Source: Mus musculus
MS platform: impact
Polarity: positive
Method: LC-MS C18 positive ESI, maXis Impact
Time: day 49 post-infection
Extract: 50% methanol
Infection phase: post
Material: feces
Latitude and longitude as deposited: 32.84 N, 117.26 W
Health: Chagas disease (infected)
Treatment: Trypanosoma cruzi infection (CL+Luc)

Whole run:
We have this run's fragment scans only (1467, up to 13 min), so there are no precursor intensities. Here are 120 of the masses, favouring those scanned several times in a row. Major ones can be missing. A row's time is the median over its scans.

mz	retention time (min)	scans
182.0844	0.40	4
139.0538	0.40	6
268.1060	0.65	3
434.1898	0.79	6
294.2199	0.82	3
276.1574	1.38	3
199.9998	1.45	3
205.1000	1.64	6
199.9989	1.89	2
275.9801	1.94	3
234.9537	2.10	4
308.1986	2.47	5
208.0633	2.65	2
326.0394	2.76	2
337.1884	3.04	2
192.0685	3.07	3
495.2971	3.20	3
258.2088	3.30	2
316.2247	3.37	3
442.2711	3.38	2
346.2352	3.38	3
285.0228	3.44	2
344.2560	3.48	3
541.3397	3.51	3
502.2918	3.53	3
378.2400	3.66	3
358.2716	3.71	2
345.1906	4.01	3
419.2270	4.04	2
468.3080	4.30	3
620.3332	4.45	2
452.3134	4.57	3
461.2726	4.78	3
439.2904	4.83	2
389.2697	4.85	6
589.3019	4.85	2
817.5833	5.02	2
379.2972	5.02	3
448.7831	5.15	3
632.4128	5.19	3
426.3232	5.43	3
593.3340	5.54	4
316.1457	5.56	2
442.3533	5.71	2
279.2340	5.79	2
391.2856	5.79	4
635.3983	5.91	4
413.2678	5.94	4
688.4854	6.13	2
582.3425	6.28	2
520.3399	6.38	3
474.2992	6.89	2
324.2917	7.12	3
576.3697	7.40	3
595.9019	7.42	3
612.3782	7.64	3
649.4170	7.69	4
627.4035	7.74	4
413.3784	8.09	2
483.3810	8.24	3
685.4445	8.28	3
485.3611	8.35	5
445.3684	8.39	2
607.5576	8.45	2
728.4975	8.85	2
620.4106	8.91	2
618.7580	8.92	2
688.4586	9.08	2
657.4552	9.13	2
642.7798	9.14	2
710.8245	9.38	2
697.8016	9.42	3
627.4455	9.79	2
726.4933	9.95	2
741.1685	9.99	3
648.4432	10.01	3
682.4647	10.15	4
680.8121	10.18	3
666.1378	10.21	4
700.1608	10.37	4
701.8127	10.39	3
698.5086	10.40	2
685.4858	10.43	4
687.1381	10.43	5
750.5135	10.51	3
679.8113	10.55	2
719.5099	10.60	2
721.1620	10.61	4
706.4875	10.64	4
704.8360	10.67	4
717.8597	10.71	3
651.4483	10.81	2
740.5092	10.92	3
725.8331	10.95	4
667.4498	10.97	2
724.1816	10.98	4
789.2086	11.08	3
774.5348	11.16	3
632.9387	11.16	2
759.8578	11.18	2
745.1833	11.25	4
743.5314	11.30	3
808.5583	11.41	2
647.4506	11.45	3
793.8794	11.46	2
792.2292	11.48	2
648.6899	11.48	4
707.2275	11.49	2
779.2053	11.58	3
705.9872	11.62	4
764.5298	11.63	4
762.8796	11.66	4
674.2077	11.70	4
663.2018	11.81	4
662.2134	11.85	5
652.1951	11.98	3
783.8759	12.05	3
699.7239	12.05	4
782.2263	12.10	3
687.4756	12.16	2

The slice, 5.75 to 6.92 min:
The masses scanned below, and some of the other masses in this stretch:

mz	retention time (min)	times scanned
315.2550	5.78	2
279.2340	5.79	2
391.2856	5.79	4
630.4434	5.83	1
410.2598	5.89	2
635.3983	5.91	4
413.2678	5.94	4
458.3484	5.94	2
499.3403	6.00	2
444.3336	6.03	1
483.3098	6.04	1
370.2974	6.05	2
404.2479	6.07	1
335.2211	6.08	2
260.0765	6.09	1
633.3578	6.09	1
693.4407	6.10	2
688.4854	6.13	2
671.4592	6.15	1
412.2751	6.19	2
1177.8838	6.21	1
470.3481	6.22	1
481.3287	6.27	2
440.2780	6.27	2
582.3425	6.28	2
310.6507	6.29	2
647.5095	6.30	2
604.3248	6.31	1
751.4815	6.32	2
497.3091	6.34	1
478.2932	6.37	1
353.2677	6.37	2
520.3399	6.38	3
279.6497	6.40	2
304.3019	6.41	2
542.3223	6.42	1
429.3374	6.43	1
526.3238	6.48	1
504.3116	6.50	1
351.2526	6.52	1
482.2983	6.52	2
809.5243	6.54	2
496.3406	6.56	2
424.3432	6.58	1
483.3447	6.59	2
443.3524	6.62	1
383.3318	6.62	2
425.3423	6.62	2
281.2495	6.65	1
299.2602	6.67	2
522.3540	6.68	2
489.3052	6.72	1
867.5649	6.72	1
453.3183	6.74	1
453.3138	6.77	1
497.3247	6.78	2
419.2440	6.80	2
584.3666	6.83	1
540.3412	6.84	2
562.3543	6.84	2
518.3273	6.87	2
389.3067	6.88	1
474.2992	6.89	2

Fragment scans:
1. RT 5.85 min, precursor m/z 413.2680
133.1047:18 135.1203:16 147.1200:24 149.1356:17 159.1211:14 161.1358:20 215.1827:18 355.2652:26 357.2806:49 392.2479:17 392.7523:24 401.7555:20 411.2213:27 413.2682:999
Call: [M+Na]+ of C24H38O4; best candidate, uncertain: 12-Ketolithocholic acid, CC(CCC(=O)O)C1CCC2C3CCC4CC(O)CCC4(C)C3CC(=O)C12C.

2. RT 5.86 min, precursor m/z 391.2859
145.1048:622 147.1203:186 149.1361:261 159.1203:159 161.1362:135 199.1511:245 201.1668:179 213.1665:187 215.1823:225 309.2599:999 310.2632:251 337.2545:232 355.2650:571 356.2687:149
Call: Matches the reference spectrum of 12-Ketolithocholic acid. Formula C24H38O4, ion [M+H]+, structure C1CC(O)CC2CCC3C(CC(=O)C4(C)C(C(C)CCC(=O)O)CCC34)C12C. Stereochemistry is not determined. Compound class: Lipids and lipid-like molecules / Steroids and steroid derivatives.
Peak assignments:
- 199.1511: C15H19+
- 201.1668: C15H21+
- 213.1665: C16H21+
- 215.1823: C16H23+
- 309.2599: C23H33+
- 337.2545: C24H33O+ loss of 3 H2O
- 355.2650: C24H35O2+ loss of 2 H2O

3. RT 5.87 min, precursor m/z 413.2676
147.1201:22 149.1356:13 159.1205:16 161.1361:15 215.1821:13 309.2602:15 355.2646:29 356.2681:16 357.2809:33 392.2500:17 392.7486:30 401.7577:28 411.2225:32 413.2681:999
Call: Ion formula C24H38NaO4+; adduct and structure open. This scan alone may not settle the call.

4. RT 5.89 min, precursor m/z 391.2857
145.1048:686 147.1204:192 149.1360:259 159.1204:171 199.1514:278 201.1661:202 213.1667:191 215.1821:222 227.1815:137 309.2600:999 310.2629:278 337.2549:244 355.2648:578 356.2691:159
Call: [M+H]+, C24H38O4, CC(CCC(=O)O)C1CCC2C3CCC4CC(O)CCC4(C)C3CC(=O)C12C, 12-Ketolithocholic acid [level 2]. Class: Lipids and lipid-like molecules > Steroids and steroid derivatives.
Peak assignments:
- 199.1514: C15H19+
- 201.1661: C15H21+
- 213.1667: C16H21+
- 215.1821: C16H23+
- 227.1815: C17H23+
- 309.2600: C23H33+
- 337.2549: C24H33O+ loss of 3 H2O
- 355.2648: C24H35O2+ loss of 2 H2O

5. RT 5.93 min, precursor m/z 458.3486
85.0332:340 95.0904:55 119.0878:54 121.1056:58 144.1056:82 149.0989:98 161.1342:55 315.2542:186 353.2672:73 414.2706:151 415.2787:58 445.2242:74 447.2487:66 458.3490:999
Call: Unknown.

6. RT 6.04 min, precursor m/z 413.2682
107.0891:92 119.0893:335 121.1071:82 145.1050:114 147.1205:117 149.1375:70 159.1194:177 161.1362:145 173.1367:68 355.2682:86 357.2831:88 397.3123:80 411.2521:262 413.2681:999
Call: Likely formula C24H38O4 ([M+Na]+, ion C24H38NaO4+).

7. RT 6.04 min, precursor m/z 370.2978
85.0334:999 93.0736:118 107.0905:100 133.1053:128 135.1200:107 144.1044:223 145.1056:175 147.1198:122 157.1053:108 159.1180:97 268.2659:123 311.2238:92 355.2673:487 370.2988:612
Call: Ion formula C21H40NO4+; adduct and structure open. This scan alone may not settle the call. Some main peaks are unassigned, so the spectrum may be mixed.

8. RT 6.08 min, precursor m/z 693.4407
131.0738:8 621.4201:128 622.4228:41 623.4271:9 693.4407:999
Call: Likely formula C33H66O13 ([M+Na]+, ion C33H66NaO13+). This ion alone may not settle the call.
Peak assignments:
- 621.4201: C30H62NaO11+ loss of C3H4O2
- 693.4407: C33H66NaO13+ (precursor)

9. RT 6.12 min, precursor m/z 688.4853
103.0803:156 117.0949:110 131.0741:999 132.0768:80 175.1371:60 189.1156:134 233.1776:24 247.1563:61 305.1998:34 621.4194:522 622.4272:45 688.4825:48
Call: Comes out with scan 8, and together they fit one molecule, C33H66O13, as [M+Na]+ there and [M+NH4]+ here. The ion is then C33H70NO13+.
Peak assignments:
- 189.1156: C9H17O4+
- 247.1563: C12H23O5+
- 622.4272: C31H60NO11+

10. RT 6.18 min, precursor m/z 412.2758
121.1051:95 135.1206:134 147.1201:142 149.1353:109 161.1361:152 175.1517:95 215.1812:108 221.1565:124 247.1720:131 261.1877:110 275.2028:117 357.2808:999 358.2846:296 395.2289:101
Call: Not annotated.

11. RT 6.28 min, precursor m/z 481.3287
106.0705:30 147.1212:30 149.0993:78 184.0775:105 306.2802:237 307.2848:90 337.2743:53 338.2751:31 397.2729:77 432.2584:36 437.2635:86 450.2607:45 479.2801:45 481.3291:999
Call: No annotation.

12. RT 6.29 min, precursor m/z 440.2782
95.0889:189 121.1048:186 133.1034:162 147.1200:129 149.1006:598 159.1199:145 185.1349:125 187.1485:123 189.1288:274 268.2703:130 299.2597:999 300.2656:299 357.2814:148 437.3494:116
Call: Fragments are those of a lysophosphatidylethanolamine. Mass fits LPE 15:0, C20H42NO7P, as [M+H]+.
Peak assignments:
- 133.1034: C10H13+
- 185.1349: C14H17+
- 187.1485: C14H19+
- 189.1288: C13H17O+
- 299.2597: C18H35O3+

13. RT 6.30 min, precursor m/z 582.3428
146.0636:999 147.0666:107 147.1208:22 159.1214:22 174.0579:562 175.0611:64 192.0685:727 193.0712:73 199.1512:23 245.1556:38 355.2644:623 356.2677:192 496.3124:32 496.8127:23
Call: Likely formula C34H47NO7 ([M+H]+, ion C34H48NO7+). Likely class: Steroids and steroid derivatives. This scan alone may not settle the call.
Peak assignments:
- 174.0579: C10H8NO2+
- 192.0685: C10H10NO3+
- 355.2644: C24H35O2+
Chance of each structure for C34H47NO7 [M+H]+:
- CC(CCC(=O)O)C1CCC2C3C(O)CC4CC(OC(=O)CC5C(=O)Nc6ccccc65)CCC4(C)C3CC(O)C12C (in silico) (0.15)
- none of these (0.85)

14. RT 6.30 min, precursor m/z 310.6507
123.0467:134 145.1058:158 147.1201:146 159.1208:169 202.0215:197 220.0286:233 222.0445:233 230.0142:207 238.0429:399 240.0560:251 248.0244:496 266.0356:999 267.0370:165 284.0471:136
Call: Unknown.

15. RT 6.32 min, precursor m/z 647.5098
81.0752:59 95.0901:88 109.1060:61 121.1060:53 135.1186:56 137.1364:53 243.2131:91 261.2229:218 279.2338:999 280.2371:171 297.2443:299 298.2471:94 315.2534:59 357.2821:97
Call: Best ion formula, uncertain: C36H71O9+.
Peak assignments:
- 135.1186: C10H15+
- 243.2131: C18H27+
- 261.2229: C18H29O+
- 279.2338: C18H31O2+
- 297.2443: C18H33O3+

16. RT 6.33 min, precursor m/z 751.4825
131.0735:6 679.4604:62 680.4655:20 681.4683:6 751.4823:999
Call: Best ion formula, uncertain: C36H72NaO14+. This ion alone may not settle the call.

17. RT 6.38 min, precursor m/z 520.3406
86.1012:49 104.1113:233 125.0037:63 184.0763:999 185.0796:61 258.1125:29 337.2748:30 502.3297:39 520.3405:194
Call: Lipid LPC 18:2 (C26H50NO7P, [M+H]+), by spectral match. Class: lysophosphatidylcholine.

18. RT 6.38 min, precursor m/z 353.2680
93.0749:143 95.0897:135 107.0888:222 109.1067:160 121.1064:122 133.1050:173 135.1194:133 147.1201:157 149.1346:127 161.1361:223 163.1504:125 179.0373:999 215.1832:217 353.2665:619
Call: Not annotated.

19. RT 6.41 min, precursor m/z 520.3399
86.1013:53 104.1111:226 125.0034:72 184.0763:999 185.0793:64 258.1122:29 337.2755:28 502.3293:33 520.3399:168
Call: Lipid LPC 18:2 (C26H50NO7P, [M+H]+), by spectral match. Belongs to lysophosphatidylcholine.

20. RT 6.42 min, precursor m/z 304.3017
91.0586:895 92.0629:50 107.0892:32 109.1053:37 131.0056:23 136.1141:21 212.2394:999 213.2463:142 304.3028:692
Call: [M]+ of C21H38N: Benzododecinium, CCCCCCCCCCCC[N+](C)(C)Cc1ccccc1, or an isomer much like it. Likely class: Benzene and substituted derivatives.
Peak assignments:
- 212.2394: C14H30N+ loss of C7H8
- 304.3028: C21H38N+ (precursor)

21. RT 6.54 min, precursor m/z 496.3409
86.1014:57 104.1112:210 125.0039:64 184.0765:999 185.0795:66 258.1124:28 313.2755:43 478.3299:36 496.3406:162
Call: Ion formula C24H51NO7P+; adduct and structure open. Likely class: Glycerophospholipids.
Peak assignments:
- 313.2755: C19H37O3+
- 496.3406: C24H51NO7P+ (precursor)

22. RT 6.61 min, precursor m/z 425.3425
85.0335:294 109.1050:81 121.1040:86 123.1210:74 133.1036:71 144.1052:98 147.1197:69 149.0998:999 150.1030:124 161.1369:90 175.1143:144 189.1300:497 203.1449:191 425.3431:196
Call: Best ion formula, uncertain: C29H45O2+. This scan alone may not settle the call.

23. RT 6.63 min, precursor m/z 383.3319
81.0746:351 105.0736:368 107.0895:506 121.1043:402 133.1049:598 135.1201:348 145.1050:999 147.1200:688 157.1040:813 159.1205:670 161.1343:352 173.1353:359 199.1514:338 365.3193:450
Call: Ion formula C27H43O+; adduct and structure open. Some main peaks are unassigned, so the spectrum may be mixed.

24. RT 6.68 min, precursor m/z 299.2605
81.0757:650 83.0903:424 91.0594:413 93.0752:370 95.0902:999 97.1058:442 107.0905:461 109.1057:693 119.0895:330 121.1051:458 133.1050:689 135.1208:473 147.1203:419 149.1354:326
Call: Best ion formula, uncertain: C18H35O3+. This scan alone may not settle the call. Some main peaks are unassigned, so the spectrum may be mixed.

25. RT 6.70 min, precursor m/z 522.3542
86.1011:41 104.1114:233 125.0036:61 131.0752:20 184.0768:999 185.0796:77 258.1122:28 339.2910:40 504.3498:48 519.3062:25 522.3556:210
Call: Ion formula C26H53NO7P+; adduct and structure open. Likely class: Glycerophospholipids.
Peak assignments:
- 339.2910: C21H39O3+
- 504.3498: C26H51NO6P+ loss of H2O
- 522.3556: C26H53NO7P+ (precursor)

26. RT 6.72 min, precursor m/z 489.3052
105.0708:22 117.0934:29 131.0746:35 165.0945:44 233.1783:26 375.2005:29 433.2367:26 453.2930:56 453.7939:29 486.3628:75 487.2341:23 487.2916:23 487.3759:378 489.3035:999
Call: Unknown.

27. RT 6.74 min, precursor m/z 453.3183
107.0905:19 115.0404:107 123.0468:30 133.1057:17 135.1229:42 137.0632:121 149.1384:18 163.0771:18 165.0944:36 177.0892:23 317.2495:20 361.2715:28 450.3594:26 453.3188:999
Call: Unknown.

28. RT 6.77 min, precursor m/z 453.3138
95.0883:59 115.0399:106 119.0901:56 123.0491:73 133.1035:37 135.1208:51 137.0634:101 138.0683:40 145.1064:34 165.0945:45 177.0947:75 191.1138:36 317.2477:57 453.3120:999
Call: No confident match or formula.

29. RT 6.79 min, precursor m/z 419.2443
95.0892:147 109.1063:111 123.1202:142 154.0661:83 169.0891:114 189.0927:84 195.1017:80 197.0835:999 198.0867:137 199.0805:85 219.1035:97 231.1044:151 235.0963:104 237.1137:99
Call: Best ion formula, uncertain: C24H35O6+. This scan alone may not settle the call.
Peak assignments:
- 169.0891: C9H13O3+
- 189.0927: C12H13O2+
- 197.0835: C10H13O4+
- 219.1035: C13H15O3+
- 231.1044: C14H15O3+
- 237.1137: C13H17O4+

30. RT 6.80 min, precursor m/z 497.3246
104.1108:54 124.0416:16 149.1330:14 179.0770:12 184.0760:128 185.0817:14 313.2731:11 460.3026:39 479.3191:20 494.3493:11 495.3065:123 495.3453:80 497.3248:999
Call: Losses from the precursor: H2O to 479.3191.

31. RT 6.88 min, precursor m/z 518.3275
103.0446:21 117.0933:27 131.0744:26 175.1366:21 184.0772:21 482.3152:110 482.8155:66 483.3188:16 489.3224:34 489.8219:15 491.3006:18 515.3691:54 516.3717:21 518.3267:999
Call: Best ion formula, uncertain: C26H49NO7P+. This scan alone may not settle the call.

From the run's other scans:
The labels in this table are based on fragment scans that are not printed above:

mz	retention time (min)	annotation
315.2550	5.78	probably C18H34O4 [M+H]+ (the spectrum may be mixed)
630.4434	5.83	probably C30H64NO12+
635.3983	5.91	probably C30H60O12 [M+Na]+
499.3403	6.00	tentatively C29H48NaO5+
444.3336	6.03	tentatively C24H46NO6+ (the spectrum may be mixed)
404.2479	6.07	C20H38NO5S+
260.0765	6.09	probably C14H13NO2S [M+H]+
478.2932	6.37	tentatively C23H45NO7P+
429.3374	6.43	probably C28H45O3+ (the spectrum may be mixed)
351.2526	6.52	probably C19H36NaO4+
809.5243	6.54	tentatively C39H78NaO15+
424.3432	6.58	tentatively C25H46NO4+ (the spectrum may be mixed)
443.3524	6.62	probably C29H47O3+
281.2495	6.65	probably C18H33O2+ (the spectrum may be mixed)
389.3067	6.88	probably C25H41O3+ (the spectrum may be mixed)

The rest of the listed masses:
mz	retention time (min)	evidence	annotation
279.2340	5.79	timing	probably [M+H-2H2O]+ of the molecule that gives 315.2550 (C18H34O4)
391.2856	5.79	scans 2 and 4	putatively 12-Ketolithocholic acid, C24H38O4 [M+H]+
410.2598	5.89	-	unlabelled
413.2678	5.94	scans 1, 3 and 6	tentatively 12-Ketolithocholic acid, C24H38O4 [M+Na]+
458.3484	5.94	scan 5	unlabelled
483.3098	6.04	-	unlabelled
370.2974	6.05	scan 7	probably C21H40NO4+ (the spectrum may be mixed)
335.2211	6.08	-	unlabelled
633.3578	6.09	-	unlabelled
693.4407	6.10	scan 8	probably C33H66O13 [M+Na]+
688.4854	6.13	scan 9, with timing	probably [M+NH4]+ of the molecule that gives 693.4407 (C33H66O13)
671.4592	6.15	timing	probably [M+H]+ of the molecule that gives 693.4407 (C33H66O13)
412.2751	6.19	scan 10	unlabelled
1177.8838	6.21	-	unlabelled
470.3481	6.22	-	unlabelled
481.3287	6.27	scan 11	unlabelled
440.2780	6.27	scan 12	LPE 15:0, C20H42NO7P [M+H]+
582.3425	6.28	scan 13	probably C34H47NO7 [M+H]+
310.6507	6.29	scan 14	unlabelled
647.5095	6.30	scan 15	tentatively C36H71O9+
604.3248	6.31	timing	probably [M+Na]+ of the molecule that gives 582.3425 (C34H47NO7)
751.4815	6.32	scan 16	tentatively C36H72NaO14+
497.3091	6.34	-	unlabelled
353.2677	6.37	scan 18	unlabelled
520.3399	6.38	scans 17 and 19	putatively LPC 18:2, C26H50NO7P [M+H]+
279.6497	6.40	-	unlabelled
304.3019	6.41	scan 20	Benzododecinium or an isomer, C21H38N [M]+, usually a lab contaminant
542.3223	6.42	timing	probably [M+Na]+ of the molecule that gives 520.3399 (putatively LPC 18:2)
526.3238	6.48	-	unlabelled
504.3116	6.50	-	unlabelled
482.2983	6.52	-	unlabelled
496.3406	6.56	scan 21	C24H51NO7P+
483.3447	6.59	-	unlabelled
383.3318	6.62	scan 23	probably C27H43O+ (the spectrum may be mixed)
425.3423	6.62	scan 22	tentatively C29H45O2+
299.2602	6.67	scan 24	tentatively C18H35O3+ (the spectrum may be mixed)
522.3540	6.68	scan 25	C26H53NO7P+
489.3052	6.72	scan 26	unlabelled
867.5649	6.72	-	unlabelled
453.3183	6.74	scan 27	unlabelled
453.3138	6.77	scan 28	unlabelled
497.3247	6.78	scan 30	unlabelled
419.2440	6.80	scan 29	tentatively C24H35O6+
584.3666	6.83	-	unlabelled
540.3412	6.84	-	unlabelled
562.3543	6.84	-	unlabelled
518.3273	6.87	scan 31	tentatively C26H49NO7P+
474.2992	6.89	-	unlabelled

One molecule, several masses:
- At 5.78 min, 2 masses probably come from one molecule, C18H34O4: 315.2550 [M+H]+ and 279.2340 [M+H-2H2O]+.
- At 6.10 min, 3 masses probably come from one molecule, C33H66O13: 693.4407 [M+Na]+, 671.4592 [M+H]+ and 688.4854 [M+NH4]+.
- At 6.28 min, 2 masses probably come from one molecule, C34H47NO7: 582.3425 [M+H]+ and 604.3248 [M+Na]+.
- At 6.38 min, 2 masses probably come from one molecule, putatively LPC 18:2 (C26H50NO7P): 520.3399 [M+H]+ and 542.3223 [M+Na]+.